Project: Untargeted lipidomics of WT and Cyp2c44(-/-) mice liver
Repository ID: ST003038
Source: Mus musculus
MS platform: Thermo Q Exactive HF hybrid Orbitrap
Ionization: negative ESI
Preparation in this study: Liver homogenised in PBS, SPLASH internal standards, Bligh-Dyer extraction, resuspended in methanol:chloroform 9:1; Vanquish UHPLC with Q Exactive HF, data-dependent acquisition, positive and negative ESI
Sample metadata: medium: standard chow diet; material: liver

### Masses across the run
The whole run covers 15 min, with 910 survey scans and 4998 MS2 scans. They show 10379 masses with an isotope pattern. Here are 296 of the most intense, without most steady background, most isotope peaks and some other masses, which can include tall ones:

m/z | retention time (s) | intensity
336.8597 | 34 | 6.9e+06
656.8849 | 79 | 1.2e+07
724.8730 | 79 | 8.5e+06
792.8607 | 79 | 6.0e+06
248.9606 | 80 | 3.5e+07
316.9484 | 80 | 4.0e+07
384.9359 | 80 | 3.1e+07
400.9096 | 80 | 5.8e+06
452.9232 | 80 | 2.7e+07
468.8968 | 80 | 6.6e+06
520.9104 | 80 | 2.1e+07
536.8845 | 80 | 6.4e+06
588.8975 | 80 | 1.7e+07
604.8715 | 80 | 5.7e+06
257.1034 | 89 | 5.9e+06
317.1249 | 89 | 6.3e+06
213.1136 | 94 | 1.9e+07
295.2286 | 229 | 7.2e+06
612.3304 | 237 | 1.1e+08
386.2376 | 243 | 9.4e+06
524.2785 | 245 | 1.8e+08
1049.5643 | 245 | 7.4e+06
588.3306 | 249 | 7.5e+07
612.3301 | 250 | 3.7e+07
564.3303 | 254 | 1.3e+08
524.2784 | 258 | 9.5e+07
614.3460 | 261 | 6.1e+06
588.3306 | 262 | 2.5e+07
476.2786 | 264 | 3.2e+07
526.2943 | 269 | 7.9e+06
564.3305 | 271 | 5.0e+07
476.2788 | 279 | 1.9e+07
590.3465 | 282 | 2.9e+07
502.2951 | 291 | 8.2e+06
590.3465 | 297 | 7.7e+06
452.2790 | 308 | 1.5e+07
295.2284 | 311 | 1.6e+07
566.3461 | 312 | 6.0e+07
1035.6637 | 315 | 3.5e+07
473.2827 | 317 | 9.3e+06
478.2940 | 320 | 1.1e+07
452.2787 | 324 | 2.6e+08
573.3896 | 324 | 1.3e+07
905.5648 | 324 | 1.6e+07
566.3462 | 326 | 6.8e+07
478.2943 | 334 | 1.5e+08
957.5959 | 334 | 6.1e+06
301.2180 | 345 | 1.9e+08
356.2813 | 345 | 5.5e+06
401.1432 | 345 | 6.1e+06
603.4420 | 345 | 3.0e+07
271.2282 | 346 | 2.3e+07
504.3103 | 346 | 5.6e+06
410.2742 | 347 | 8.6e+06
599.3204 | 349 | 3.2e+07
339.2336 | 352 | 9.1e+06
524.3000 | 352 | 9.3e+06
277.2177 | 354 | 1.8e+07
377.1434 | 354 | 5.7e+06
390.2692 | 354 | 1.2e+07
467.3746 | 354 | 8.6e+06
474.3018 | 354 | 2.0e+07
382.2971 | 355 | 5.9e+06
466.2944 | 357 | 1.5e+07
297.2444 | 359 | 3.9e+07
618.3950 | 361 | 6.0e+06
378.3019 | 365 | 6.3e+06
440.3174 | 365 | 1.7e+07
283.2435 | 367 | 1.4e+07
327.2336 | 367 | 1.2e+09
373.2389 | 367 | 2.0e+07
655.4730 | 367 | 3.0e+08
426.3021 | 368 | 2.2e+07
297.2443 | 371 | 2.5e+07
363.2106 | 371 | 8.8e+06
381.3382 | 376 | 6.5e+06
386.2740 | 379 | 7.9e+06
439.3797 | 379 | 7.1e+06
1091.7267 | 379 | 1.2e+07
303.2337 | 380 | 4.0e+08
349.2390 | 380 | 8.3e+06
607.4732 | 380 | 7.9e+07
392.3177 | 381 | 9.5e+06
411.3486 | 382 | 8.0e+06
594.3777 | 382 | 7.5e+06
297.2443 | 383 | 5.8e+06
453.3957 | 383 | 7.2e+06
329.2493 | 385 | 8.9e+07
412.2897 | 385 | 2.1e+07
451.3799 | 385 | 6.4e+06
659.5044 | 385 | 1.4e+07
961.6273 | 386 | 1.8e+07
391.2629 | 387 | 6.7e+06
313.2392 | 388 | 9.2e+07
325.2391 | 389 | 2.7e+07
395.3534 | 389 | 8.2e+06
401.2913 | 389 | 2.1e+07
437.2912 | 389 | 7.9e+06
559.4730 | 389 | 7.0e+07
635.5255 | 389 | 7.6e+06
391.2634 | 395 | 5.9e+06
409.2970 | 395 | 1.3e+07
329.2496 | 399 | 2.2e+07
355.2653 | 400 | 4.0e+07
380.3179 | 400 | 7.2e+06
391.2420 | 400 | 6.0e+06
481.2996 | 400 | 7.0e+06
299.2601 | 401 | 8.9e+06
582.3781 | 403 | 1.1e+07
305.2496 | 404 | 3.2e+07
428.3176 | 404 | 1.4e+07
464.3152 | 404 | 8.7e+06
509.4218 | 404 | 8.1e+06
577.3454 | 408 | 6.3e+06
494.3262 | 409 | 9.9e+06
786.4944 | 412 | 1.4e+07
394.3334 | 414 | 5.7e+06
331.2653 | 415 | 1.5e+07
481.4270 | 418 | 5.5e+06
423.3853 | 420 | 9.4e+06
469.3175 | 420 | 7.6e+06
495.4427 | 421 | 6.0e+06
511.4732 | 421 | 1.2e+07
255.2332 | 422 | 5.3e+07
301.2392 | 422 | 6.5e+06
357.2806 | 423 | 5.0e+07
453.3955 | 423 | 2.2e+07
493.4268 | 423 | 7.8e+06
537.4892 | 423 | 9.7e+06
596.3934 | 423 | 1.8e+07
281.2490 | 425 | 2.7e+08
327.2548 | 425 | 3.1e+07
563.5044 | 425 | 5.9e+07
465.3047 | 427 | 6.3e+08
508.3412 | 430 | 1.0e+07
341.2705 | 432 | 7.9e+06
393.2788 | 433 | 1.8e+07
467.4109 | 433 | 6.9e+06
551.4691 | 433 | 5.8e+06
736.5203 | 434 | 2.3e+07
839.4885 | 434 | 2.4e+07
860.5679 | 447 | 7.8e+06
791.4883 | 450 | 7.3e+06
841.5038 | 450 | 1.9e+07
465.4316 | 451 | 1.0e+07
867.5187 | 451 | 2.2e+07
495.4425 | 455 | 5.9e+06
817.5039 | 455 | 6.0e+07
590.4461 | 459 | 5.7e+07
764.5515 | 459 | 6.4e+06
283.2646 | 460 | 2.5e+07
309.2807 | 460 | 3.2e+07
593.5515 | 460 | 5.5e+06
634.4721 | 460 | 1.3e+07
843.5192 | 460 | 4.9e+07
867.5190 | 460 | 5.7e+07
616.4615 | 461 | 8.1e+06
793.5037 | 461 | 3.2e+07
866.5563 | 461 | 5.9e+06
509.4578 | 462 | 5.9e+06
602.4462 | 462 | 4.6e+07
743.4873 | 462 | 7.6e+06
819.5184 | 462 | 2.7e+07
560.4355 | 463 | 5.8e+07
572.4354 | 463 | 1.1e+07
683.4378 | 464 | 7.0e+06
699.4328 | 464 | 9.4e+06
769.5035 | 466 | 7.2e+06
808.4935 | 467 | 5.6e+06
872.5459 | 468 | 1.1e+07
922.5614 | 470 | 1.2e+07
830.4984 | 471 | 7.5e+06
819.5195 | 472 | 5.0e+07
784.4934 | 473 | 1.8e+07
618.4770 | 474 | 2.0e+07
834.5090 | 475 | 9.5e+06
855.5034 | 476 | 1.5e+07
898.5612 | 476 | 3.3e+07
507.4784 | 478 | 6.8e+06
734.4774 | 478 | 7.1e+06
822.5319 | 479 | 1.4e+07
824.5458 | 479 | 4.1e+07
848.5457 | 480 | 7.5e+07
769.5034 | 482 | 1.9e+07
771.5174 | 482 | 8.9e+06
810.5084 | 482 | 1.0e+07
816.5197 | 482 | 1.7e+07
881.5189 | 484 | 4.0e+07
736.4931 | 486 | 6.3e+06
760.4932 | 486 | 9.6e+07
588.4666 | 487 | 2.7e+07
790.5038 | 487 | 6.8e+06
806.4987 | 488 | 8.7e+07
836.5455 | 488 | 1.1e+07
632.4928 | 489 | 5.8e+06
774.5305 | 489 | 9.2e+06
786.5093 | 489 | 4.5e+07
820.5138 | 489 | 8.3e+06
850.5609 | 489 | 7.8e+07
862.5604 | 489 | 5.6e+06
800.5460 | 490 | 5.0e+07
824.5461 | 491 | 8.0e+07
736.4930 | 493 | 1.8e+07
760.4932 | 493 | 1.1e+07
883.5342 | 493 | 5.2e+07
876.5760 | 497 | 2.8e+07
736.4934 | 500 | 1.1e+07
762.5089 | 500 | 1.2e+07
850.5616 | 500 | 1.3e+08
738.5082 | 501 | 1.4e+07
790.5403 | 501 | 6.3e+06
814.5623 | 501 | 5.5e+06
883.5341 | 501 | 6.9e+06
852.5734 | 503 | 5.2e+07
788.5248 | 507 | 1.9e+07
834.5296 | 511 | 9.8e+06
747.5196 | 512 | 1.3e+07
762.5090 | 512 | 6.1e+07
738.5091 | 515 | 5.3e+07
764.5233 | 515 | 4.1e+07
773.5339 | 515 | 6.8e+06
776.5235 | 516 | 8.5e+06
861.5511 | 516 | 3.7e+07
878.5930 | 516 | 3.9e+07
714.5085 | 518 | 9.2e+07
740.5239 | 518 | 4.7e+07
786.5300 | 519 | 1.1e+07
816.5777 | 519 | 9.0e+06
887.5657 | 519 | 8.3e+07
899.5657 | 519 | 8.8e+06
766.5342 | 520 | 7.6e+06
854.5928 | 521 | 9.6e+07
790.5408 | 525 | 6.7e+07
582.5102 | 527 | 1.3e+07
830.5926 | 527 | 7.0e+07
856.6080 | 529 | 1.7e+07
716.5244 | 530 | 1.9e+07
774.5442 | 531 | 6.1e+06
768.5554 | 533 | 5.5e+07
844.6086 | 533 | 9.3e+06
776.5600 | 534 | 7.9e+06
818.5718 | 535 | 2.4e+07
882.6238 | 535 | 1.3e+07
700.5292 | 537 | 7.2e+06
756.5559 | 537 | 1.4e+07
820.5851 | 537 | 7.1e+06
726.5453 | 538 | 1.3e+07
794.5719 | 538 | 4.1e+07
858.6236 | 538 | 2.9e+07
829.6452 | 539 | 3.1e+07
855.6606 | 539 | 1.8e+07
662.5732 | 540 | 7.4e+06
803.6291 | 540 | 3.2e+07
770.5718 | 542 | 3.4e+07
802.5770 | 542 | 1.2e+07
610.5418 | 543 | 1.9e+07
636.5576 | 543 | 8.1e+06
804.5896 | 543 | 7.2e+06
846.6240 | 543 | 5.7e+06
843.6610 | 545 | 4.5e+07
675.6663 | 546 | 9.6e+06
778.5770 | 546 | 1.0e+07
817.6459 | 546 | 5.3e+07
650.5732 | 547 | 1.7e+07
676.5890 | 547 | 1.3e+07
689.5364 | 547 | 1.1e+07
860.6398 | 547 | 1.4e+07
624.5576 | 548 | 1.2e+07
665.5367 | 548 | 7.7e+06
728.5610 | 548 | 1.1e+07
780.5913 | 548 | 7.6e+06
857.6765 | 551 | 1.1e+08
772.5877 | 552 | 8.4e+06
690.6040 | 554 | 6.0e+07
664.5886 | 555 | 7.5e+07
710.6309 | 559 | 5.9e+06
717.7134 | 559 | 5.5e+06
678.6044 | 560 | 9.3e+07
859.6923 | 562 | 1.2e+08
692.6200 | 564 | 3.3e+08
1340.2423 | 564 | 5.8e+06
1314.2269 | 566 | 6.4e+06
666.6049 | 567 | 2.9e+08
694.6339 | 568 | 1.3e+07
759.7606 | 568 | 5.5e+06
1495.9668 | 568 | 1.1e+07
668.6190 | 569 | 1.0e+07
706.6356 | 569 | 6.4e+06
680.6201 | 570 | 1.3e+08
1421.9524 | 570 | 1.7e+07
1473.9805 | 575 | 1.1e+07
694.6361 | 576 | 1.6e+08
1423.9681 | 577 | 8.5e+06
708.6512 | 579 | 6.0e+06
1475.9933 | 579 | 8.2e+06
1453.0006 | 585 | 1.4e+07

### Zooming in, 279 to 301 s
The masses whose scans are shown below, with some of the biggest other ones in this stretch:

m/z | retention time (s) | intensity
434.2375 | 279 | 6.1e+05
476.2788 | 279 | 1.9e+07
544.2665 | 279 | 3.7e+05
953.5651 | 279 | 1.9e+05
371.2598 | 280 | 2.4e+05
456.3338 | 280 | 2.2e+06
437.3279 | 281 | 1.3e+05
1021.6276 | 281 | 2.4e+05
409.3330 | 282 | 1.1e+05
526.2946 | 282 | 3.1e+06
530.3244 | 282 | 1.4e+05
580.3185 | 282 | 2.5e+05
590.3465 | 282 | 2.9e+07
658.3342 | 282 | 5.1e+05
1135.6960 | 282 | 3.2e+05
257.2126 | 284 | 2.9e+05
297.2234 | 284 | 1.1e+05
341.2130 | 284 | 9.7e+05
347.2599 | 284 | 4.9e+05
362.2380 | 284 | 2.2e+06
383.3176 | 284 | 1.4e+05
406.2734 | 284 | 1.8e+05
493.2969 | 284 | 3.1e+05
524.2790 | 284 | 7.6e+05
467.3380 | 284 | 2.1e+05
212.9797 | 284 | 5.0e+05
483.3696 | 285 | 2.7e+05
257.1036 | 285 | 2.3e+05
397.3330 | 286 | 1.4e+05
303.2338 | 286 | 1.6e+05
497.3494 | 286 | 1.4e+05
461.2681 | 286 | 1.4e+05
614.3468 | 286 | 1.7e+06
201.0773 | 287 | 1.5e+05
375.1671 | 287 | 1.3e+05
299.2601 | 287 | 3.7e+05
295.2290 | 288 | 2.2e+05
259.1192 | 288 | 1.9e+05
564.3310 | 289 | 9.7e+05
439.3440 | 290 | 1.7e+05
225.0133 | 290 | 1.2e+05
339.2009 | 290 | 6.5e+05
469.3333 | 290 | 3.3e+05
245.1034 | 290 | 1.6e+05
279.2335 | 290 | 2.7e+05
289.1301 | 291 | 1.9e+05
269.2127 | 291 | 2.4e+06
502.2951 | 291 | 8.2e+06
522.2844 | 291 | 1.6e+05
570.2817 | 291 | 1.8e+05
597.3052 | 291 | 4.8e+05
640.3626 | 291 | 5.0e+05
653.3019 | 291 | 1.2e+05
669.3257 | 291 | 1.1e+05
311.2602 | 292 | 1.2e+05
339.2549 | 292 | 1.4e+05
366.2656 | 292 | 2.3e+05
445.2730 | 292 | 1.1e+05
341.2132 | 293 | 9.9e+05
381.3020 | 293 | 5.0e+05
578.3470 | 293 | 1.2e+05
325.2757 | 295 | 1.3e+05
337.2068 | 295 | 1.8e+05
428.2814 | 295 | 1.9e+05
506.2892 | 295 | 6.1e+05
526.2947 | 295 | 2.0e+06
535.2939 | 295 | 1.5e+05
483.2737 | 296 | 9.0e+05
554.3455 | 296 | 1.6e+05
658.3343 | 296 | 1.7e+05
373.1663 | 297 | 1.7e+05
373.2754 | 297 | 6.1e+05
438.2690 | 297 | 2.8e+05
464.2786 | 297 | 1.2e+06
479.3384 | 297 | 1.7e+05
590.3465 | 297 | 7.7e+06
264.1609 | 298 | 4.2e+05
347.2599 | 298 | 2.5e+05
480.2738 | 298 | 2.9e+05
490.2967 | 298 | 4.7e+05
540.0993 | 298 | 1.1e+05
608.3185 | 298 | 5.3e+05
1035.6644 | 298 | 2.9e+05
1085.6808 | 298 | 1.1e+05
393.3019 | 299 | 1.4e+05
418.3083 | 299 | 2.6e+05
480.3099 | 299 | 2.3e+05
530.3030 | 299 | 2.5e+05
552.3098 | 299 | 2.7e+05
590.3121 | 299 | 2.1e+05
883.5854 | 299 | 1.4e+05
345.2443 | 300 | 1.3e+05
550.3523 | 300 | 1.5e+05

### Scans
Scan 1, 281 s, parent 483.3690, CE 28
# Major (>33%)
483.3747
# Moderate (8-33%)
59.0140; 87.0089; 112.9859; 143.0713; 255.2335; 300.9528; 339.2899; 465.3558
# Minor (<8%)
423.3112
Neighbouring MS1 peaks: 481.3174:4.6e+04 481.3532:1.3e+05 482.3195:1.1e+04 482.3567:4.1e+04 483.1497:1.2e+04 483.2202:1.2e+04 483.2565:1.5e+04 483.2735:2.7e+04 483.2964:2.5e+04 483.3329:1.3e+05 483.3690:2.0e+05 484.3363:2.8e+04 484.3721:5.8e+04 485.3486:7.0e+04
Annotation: Small ions: 143.0713 C7H11O3-, 87.0089 C3H3O3-, 59.0140 C2H3O2-. Formula: undetermined. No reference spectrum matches. The spectrum may be mixed.

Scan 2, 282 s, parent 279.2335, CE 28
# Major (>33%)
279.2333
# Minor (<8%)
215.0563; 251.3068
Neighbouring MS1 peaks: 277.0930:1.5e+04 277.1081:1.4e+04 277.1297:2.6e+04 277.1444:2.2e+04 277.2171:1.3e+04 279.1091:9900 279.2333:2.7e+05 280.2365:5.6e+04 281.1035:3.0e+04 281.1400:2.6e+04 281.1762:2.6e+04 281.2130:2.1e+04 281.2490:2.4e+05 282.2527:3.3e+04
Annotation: Ion formula probably C18H31O2-. This scan alone may not settle the call.

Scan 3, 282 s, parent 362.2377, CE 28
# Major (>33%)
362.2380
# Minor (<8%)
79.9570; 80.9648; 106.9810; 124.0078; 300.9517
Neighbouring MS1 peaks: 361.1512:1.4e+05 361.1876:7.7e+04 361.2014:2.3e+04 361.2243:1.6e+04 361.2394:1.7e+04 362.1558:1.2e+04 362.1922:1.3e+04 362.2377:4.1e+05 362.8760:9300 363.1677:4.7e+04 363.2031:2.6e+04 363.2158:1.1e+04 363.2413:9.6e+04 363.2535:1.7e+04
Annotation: Fragments: 124.0078 C2H6NO3S-, 106.9810 C2H3O3S-, 80.9648 HO3S-. [M-H]- of C18H37NO4S; probably Tau-C16:0, CCCCCCCCCCCCCCCC(=O)NCCS(=O)(=O)O or a near isomer. Confidence 0.81. Likely class: Fatty Acyls.

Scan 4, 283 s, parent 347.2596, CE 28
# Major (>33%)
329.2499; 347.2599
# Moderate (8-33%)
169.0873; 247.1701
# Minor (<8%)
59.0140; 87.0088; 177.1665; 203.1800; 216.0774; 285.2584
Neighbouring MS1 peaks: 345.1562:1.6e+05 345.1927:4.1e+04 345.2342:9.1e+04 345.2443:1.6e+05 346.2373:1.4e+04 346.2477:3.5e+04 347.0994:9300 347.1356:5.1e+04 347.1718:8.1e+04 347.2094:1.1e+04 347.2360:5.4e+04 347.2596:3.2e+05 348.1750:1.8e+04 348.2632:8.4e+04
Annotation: Precursor loses H2O to 329.2499. Fragments: 329.2499 C22H33O2-, 247.1701 C16H23O2-, 169.0873 C9H13O3-. Probably FA 22:4;O, C22H36O3, as [M-H]-. Confidence 0.71.

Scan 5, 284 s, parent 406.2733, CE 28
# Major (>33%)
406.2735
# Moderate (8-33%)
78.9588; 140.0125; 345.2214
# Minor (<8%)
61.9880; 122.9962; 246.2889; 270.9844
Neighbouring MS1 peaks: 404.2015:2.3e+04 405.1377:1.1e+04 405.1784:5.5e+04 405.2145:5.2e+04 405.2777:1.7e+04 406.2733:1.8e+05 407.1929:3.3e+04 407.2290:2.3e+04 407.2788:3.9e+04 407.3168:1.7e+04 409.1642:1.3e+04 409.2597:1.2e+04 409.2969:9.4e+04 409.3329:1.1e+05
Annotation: Fragments: 140.0125 C2H7NO4P-, 78.9588 O3P-. Ion formula probably C20H41NO5P-. Confidence 0.89. Likely class: Organic phosphoric acids and derivatives.

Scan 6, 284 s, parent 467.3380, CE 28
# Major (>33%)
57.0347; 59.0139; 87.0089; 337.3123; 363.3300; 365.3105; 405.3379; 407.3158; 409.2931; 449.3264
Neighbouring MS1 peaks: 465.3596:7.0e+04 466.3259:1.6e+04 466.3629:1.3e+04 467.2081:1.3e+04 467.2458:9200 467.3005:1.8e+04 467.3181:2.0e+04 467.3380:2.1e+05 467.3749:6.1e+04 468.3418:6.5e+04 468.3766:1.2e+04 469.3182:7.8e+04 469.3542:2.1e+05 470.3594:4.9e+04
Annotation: Assigned ions: 407.3158 C25H43O4-, 59.0139 C2H3O2-. Composition C27H47O6-; not identified further. Confidence 0.99.

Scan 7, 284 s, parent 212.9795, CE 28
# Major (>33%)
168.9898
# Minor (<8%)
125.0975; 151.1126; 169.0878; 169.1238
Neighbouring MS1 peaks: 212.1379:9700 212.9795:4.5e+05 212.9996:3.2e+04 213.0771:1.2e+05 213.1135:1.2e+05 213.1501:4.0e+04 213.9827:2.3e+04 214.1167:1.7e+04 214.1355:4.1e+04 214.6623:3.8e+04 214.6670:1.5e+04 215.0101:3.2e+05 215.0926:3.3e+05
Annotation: Precursor loses CO2 to 168.9898. [M-H]- of C4HF7O2; probably PFBA, O=C(O)C(F)(F)C(F)(F)C(F)(F)F or a near isomer. Confidence 0.85.
Chance of each structure for C4HF7O2 [M-H]-:
  PFBA, O=C(O)C(F)(F)C(F)(F)C(F)(F)F 49%
  none of these 51%

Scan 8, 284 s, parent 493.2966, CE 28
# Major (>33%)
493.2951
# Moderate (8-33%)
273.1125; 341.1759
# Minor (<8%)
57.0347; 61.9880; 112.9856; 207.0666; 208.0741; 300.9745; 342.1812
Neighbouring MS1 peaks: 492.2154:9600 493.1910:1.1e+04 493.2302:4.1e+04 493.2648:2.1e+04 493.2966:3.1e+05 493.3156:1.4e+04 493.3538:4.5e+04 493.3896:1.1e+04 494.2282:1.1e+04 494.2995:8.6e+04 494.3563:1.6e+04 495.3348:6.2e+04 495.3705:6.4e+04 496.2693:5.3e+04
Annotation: Small ions: 57.0347 C3H5O-. Formula: undetermined. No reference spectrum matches.

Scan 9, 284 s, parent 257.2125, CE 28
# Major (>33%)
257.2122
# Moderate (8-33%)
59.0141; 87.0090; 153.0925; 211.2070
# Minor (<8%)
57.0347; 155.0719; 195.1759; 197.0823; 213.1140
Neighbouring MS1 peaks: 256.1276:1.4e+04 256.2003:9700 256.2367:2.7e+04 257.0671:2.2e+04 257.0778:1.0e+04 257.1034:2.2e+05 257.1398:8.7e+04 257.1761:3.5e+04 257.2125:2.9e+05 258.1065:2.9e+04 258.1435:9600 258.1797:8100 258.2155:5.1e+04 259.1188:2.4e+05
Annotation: Peaks explained: 211.2070 C14H27O-, 87.0090 C3H3O3-, 59.0141 C2H3O2-. Composition C15H29O3-; not identified further. Confidence 0.97. Likely class: Fatty Acyls.

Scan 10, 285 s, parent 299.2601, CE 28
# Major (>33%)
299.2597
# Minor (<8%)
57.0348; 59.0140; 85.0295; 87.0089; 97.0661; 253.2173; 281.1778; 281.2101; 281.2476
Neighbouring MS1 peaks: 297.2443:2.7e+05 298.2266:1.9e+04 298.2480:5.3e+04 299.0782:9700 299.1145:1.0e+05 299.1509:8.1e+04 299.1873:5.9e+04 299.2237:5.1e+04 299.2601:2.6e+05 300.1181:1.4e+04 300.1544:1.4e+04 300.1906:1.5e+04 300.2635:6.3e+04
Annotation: Precursor loses C2H6O to 253.2173. Fragment formulas: 97.0661 C6H9O-, 87.0089 C3H3O3-, 59.0140 C2H3O2-, 57.0348 C3H5O-. Ion formula probably C18H35O3-. Confidence 0.80. The spectrum may be mixed.

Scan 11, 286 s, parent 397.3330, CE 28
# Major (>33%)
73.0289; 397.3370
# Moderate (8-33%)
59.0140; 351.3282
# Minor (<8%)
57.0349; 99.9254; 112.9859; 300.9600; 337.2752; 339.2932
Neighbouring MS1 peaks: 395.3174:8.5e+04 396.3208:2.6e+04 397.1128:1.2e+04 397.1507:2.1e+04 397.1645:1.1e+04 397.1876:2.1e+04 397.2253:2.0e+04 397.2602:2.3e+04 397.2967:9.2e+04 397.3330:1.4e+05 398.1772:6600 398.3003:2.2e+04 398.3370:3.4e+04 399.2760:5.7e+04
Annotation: Small ions: 59.0140 C2H3O2-, 57.0349 C3H5O-. Formula: undetermined. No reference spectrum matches. The spectrum may be mixed.

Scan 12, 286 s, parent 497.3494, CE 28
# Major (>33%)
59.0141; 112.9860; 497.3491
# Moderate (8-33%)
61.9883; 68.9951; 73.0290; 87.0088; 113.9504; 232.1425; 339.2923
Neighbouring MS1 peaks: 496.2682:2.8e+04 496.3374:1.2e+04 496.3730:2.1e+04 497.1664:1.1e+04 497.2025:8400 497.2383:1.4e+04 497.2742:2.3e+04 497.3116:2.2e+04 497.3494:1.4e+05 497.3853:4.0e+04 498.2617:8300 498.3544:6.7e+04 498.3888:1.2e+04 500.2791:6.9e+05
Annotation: Ion formula probably C28H49O7-. This scan alone may not settle the call.

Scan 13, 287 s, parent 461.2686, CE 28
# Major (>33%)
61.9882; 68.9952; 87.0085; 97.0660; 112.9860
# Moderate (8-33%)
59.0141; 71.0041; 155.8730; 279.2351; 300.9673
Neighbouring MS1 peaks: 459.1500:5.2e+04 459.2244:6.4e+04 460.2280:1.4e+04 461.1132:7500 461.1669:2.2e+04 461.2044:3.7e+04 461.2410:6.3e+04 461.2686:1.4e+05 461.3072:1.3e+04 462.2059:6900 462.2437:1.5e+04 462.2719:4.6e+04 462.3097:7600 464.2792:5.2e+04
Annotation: Ion formula probably C23H42O7P-. This scan alone may not settle the call. Some main peaks are unassigned, so the spectrum may be mixed.

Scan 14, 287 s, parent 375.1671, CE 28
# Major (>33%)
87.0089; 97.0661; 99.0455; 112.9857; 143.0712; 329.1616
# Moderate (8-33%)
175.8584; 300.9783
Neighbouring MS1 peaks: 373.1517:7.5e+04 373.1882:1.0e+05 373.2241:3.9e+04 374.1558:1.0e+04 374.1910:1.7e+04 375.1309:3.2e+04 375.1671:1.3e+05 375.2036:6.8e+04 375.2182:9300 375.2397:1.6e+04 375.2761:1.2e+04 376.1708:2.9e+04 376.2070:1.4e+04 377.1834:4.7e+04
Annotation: Precursor loses CH2O2 to 329.1616. Ion formula probably C17H27O9-. This scan alone may not settle the call. Confidence 0.76. The spectrum may be mixed.

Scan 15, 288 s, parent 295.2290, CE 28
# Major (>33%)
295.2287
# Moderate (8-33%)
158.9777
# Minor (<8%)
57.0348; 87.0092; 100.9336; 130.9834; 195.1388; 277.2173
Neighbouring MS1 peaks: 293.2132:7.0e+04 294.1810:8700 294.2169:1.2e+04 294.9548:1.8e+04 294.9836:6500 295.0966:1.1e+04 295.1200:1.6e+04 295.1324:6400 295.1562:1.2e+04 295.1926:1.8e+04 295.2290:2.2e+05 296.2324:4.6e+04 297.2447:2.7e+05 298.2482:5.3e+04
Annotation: Precursor loses H2O to 277.2173. Peaks explained: 277.2173 C18H29O2-, 195.1388 C12H19O2-, 87.0092 C3H3O3-, 57.0348 C3H5O-. Composition C18H31O3-; not identified further. Confidence 0.98. Likely class: Fatty Acyls. May be an in-source fragment.

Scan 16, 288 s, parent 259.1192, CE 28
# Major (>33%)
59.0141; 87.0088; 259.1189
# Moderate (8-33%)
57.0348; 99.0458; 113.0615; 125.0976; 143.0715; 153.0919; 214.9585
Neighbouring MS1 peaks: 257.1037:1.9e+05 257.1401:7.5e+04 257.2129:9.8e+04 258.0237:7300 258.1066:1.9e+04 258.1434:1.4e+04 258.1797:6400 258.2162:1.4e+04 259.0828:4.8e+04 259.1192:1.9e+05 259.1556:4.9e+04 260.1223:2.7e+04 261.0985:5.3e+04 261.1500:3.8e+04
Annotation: Peaks explained: 99.0458 C5H7O2-, 87.0088 C3H3O3-, 59.0141 C2H3O2-, 57.0348 C3H5O-. Composition C12H19O6-; not identified further. Confidence 1.00.

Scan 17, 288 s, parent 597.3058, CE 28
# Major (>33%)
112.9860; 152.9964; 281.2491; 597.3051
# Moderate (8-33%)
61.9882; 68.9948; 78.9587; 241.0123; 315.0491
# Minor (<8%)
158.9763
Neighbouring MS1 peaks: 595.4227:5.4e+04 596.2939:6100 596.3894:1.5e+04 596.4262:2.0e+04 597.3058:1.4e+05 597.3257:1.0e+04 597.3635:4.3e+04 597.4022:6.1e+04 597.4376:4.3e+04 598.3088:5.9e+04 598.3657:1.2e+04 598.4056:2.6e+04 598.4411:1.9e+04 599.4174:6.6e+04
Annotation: Fragment formulas: 281.2491 C18H33O2-, 241.0123 C6H10O8P-, 152.9964 C3H6O5P-. Composition C27H50O12P-; not identified further. Confidence 1.00. Likely class: Glycerophospholipids.

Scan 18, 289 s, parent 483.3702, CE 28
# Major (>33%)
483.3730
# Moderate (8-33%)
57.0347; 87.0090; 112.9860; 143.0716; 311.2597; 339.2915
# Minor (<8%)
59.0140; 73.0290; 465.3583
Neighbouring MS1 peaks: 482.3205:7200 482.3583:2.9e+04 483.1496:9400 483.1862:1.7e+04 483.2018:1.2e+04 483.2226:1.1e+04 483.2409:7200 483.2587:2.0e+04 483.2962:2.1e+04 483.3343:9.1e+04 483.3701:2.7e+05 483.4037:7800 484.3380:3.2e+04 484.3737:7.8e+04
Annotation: Small ions: 143.0716 C7H11O3-, 87.0090 C3H3O3-, 59.0140 C2H3O2-, 57.0347 C3H5O-. Formula: undetermined. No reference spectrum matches.

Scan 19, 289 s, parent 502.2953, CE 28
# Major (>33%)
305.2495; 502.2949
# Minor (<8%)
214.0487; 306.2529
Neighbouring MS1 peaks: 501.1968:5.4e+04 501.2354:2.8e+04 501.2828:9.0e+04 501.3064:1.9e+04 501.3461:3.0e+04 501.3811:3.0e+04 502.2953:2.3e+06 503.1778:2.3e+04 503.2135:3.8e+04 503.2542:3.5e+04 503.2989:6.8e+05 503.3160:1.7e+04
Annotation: Level 3: LPE 20:3 | C25H46NO7P | [M-H]-.

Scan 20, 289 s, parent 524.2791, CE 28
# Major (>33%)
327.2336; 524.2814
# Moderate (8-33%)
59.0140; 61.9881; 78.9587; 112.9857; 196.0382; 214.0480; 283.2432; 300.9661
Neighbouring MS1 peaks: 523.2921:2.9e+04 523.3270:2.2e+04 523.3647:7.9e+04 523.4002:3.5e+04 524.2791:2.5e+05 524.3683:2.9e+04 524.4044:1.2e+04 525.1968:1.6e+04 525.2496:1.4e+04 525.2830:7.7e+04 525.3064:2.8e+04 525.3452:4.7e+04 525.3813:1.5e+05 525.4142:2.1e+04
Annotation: Peaks explained: 327.2336 C22H31O2-, 283.2432 C21H31-, 214.0480 C5H13NO6P-, 196.0382 C5H11NO5P-, 78.9587 O3P-, 59.0140 C2H3O2-. LPE 22:6, C27H44NO7P, [M-H]-; lysophosphatidylethanolamine by its class-specific fragments.

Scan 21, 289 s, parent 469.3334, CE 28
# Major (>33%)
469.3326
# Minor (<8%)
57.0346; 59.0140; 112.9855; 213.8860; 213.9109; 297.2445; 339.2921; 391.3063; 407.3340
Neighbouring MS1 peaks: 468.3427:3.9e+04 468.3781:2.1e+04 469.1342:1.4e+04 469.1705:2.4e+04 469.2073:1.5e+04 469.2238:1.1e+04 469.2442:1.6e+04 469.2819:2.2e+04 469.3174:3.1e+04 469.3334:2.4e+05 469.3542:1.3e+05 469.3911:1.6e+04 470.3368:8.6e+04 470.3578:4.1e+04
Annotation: Assigned product ions: 407.3340 C29H43O-, 59.0140 C2H3O2-. Composition C30H45O4-; not identified further. The spectrum may be mixed.

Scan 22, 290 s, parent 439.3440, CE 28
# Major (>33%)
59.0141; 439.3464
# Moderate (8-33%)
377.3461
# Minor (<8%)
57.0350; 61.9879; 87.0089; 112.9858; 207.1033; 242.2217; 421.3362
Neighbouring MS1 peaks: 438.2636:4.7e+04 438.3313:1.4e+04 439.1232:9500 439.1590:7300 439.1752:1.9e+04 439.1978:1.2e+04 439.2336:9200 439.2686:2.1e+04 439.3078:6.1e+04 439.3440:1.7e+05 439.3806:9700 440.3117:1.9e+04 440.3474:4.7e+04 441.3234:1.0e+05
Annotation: Small ions: 87.0089 C3H3O3-, 59.0141 C2H3O2-, 57.0350 C3H5O-. Formula candidates: C26H47O5-, score 0.91. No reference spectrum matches.

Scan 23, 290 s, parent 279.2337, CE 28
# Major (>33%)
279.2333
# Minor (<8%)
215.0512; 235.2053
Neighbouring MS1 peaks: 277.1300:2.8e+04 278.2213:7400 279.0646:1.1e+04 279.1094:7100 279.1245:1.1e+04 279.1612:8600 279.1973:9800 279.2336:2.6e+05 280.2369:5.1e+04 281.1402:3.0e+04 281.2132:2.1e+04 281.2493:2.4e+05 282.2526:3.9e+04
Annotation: Ion formula probably C18H31O2-. This ion alone may not settle the call.

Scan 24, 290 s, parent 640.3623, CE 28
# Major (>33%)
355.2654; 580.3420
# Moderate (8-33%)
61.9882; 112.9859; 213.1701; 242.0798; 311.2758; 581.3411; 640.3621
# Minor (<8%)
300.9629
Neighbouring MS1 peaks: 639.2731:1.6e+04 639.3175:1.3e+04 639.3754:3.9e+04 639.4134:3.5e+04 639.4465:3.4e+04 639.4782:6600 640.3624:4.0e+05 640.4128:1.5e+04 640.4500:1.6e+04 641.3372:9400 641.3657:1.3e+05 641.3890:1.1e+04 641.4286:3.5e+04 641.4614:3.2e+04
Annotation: Fragments: 580.3420 C31H51NO7P-, 355.2654 C24H35O2-, 311.2758 C23H35-. Lipid: LPC 24:6 (C32H54NO7P, [M+HCOO]-).

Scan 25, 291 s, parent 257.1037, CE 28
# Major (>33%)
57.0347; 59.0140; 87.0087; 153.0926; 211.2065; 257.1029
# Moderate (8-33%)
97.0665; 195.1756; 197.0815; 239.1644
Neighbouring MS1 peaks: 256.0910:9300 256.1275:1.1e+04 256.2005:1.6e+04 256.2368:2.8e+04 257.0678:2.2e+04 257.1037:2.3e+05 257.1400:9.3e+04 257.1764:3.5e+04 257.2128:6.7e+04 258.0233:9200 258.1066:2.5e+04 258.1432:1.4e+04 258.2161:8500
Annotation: Fragment formulas: 153.0926 C9H13O2-, 87.0087 C3H3O3-, 59.0140 C2H3O2-, 57.0347 C3H5O-. Composition C12H17O6-; not identified further. Confidence 0.99.

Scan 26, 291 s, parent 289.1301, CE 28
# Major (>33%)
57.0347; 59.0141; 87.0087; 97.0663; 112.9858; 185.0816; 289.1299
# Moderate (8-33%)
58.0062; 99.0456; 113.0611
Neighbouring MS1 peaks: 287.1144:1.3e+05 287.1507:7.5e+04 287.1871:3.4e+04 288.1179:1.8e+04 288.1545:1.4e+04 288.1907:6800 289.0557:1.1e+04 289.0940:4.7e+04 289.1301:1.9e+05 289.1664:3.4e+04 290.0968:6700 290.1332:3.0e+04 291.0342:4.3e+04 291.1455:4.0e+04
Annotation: Ion formula probably C13H21O7-. This scan alone may not settle the call. Confidence 0.71.

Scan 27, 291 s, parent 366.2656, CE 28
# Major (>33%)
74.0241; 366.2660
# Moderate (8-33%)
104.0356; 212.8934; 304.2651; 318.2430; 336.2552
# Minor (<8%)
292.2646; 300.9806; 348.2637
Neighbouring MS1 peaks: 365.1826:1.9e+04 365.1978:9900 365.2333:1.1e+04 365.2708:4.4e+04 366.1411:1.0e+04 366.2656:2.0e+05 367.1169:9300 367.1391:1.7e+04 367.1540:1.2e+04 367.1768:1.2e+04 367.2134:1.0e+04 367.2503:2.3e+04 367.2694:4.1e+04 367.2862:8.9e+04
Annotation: Precursor loses CH2O to 336.2552, C2H2O3 to 292.2646. Assigned ions: 336.2552 C20H34NO3-, 304.2651 C20H34NO-, 74.0241 C2H4NO2-. A weak lead: FA 18:2 amide of serine, C21H37NO4, [M-H]-. Confidence 0.58.

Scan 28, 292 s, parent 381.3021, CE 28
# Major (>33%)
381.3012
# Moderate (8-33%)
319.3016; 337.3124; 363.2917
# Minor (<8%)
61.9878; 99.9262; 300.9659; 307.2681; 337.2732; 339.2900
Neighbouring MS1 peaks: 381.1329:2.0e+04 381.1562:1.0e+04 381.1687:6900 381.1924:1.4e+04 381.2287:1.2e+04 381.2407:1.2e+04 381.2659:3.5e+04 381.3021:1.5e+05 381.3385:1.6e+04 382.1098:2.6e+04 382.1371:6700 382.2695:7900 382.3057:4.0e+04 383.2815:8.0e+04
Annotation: Assigned ions: 363.2917 C23H39O3-, 337.3124 C22H41O2-, 319.3016 C22H39O-. Composition C23H41O4-; not identified further. Confidence 1.00.

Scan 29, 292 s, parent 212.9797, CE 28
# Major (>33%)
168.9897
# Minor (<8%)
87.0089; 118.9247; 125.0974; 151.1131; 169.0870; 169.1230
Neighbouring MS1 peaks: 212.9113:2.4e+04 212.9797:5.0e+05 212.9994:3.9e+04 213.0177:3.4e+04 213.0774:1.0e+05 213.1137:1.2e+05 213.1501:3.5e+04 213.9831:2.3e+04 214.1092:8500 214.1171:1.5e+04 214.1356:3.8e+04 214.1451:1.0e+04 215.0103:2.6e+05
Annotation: Precursor loses CO2 to 168.9897. [M-H]- of C4HF7O2; probably PFBA, O=C(O)C(F)(F)C(F)(F)C(F)(F)F or a near isomer. Confidence 0.85. Likely class: Alkyl halides.
Chance of each structure for C4HF7O2 [M-H]-:
  PFBA, O=C(O)C(F)(F)C(F)(F)C(F)(F)F 49%
  none of these 51%

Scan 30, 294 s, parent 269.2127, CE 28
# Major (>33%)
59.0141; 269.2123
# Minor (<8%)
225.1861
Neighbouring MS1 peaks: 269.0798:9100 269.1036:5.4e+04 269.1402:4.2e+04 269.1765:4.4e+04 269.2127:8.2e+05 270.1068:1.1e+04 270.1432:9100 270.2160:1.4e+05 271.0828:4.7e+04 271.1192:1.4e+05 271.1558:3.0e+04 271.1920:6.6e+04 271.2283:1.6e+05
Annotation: Composition C16H29O3-; not identified further. Confidence 0.99.

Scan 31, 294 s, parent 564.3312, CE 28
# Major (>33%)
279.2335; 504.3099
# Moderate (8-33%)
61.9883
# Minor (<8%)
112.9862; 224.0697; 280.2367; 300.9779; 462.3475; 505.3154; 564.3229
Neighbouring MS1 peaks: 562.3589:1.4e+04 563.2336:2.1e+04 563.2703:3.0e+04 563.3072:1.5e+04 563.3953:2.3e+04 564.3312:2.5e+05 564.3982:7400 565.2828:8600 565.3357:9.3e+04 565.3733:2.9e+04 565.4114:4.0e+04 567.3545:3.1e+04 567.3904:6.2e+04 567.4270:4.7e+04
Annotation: Assigned ions: 504.3099 C25H47NO7P-, 279.2335 C18H31O2-, 224.0697 C7H15NO5P-. LPC 18:2, C26H50NO7P, [M+HCOO]-; lysophosphatidylcholine by its class-specific fragments.

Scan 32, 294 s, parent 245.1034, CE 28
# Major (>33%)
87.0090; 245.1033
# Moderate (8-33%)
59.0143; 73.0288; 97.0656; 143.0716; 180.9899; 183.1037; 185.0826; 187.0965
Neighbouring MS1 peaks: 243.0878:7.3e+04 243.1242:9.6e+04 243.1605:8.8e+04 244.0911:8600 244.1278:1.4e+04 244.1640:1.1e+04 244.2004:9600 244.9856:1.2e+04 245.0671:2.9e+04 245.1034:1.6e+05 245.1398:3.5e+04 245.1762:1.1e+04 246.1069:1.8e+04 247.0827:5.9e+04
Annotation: Fragments: 185.0826 C9H13O4-, 87.0090 C3H3O3-, 59.0143 C2H3O2-. Composition C11H17O6-; not identified further. Confidence 1.00.

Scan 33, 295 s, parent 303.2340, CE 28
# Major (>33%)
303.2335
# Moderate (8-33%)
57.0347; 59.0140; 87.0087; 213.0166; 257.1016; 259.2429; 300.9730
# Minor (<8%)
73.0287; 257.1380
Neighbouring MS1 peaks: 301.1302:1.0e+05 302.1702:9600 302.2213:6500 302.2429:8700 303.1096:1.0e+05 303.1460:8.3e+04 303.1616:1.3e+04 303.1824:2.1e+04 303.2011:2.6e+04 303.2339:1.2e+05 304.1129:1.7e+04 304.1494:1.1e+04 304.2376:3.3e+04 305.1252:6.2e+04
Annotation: Ion formula probably C20H31O2-. This scan alone may not settle the call. The spectrum may be mixed.

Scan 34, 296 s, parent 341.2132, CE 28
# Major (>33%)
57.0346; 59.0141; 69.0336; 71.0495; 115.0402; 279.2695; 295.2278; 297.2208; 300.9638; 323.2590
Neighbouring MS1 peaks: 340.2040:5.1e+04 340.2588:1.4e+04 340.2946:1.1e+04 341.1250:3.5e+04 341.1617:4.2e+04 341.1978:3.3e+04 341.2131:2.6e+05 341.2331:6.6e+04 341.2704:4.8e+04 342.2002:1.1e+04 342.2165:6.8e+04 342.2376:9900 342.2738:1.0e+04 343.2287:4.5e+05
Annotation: Composition C22H29O3-; not identified further. This scan alone may not settle the call.

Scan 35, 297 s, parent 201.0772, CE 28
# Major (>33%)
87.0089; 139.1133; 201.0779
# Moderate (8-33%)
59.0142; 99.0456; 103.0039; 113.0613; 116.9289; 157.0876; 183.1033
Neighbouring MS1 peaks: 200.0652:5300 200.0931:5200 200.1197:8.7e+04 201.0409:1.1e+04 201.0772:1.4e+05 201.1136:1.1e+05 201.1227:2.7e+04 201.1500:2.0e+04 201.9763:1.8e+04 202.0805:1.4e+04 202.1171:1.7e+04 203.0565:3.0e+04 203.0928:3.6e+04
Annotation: Ion formula probably C9H13O5-. This scan alone may not settle the call. Confidence 0.83. The spectrum may be mixed.

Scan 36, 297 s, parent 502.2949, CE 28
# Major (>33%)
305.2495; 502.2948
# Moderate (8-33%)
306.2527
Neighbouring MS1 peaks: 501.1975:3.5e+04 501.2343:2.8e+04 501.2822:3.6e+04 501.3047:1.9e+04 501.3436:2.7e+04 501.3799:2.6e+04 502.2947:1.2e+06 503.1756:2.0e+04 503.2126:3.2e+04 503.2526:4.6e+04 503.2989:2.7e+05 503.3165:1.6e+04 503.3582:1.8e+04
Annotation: lysophosphatidylethanolamine; LPE 20:3; C25H46NO7P; [M-H]-.

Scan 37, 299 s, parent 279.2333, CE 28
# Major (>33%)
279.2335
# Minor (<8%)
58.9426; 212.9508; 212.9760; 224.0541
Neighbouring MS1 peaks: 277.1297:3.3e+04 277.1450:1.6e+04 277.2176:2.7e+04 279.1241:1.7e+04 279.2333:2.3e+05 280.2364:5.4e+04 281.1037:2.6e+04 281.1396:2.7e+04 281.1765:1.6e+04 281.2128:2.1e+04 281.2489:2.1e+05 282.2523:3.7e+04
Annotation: Ion formula probably C18H31O2-. May be an in-source fragment.

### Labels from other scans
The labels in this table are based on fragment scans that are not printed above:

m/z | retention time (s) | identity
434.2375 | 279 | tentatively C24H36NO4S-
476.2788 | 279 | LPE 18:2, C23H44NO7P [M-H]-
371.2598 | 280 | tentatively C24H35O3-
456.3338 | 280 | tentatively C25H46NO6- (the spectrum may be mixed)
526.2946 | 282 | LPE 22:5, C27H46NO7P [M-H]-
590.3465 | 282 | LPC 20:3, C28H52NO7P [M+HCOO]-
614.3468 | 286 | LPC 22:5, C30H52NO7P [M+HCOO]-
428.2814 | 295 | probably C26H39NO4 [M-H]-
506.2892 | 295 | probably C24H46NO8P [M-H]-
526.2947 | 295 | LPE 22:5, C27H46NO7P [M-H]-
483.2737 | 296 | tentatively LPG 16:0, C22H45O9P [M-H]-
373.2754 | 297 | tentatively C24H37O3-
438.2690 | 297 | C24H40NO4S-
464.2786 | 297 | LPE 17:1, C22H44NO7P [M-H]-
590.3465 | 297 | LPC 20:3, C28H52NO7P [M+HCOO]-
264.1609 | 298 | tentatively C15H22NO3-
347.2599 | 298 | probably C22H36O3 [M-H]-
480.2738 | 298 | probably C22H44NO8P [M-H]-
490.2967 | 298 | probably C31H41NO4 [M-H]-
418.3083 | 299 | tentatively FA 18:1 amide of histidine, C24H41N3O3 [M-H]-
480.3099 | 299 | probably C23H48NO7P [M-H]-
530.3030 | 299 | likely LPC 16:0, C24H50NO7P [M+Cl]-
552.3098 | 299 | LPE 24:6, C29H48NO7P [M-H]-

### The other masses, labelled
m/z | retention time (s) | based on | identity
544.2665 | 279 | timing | probably [M-H+HCOONa]- of the molecule that gives 476.2788 (LPE 18:2)
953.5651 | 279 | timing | probably [2M-H]- of the molecule that gives 476.2788 (LPE 18:2)
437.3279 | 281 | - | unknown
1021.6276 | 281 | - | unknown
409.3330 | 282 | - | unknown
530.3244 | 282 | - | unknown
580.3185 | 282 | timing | probably [M+Cl]- of the molecule that gives 590.3465 (LPC 20:3)
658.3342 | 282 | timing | probably [M+HCOO+HCOONa]- of the molecule that gives 590.3465 (LPC 20:3)
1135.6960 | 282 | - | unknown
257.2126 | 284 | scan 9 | C15H29O3-
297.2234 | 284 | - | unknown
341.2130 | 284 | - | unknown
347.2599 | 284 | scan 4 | likely FA 22:4;O, C22H36O3 [M-H]-
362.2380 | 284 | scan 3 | likely Tau-C16:0 or an isomer, C18H37NO4S [M-H]-
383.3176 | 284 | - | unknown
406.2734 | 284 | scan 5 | tentatively C20H41NO5P-
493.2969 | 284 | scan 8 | unknown
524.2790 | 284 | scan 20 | LPE 22:6, C27H44NO7P [M-H]-
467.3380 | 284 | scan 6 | C27H47O6-
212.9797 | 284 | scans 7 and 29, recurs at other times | likely PFBA or an isomer, C4HF7O2 [M-H]-, usually a lab contaminant (perhaps background, or a peak's tail)
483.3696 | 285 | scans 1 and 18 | unknown
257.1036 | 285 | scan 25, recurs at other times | C12H17O6- (perhaps background, or a peak's tail)
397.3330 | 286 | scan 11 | unknown
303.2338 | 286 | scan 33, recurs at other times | tentatively C20H31O2- (the spectrum may be mixed) (perhaps background, or a peak's tail)
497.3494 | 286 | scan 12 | tentatively C28H49O7-
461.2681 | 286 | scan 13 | tentatively C23H42O7P- (the spectrum may be mixed)
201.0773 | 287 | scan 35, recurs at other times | tentatively C9H13O5- (the spectrum may be mixed) (perhaps background, or a peak's tail)
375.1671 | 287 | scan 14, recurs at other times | tentatively C17H27O9- (the spectrum may be mixed) (perhaps background, or a peak's tail)
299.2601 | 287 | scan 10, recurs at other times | tentatively C18H35O3- (the spectrum may be mixed) (perhaps background, or a peak's tail)
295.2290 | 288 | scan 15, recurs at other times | C18H31O3- (perhaps background, or a peak's tail)
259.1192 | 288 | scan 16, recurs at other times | C12H19O6- (perhaps background, or a peak's tail)
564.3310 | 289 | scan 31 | LPC 18:2, C26H50NO7P [M+HCOO]-
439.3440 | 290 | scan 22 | unknown
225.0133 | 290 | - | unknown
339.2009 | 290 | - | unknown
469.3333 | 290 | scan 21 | probably C30H45O4- (the spectrum may be mixed)
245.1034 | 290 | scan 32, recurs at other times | C11H17O6- (perhaps background, or a peak's tail)
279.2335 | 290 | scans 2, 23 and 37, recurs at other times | tentatively C18H31O2- (perhaps background, or a peak's tail)
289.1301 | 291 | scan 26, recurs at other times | tentatively C13H21O7- (perhaps background, or a peak's tail)
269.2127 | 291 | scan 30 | C16H29O3-
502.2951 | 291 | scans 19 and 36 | LPE 20:3, C25H46NO7P [M-H]-
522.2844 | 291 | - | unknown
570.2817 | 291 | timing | probably [M-H+HCOONa]- of the molecule that gives 502.2951 (LPE 20:3)
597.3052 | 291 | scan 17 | C27H50O12P-
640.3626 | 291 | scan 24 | LPC 24:6, C32H54NO7P [M+HCOO]-
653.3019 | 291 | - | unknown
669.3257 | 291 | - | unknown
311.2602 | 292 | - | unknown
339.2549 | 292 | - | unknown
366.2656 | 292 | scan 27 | tentatively FA 18:2 amide of serine, C21H37NO4 [M-H]-
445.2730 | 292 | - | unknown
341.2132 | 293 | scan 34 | probably C22H29O3-
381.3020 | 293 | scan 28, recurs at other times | C23H41O4- (perhaps background, or a peak's tail)
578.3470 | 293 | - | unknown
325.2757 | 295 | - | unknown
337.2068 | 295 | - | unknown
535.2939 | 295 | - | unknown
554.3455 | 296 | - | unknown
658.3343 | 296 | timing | probably [M+HCOO+HCOONa]- of the molecule that gives 590.3465 (LPC 20:3)
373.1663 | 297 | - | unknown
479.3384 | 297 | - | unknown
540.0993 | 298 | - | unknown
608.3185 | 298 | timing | probably [M+CF3COO]- of the molecule that gives 530.3030 (likely LPC 16:0)
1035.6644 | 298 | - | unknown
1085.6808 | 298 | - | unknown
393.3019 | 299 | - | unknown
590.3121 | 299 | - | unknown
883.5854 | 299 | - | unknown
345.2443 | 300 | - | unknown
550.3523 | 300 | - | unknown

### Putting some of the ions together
- At 279 s, 3 masses probably come from one molecule, LPE 18:2 (C23H44NO7P): 476.2788 [M-H]-, 544.2665 [M-H+HCOONa]- and 953.5651 [2M-H]-.
- At 282 s, 3 masses probably come from one molecule, LPC 20:3 (C28H52NO7P): 590.3465 [M+HCOO]-, 580.3185 [M+Cl]- and 658.3342 [M+HCOO+HCOONa]-.
- At 291 s, 2 masses probably come from one molecule, LPE 20:3 (C25H46NO7P): 502.2951 [M-H]- and 570.2817 [M-H+HCOONa]-.
- At 297 s, 2 masses probably come from one molecule, LPC 20:3 (C28H52NO7P): 590.3465 [M+HCOO]- and 658.3343 [M+HCOO+HCOONa]-.
- At 299 s, 2 masses probably come from one molecule, likely LPC 16:0 (C24H50NO7P): 530.3030 [M+Cl]- and 608.3185 [M+CF3COO]-.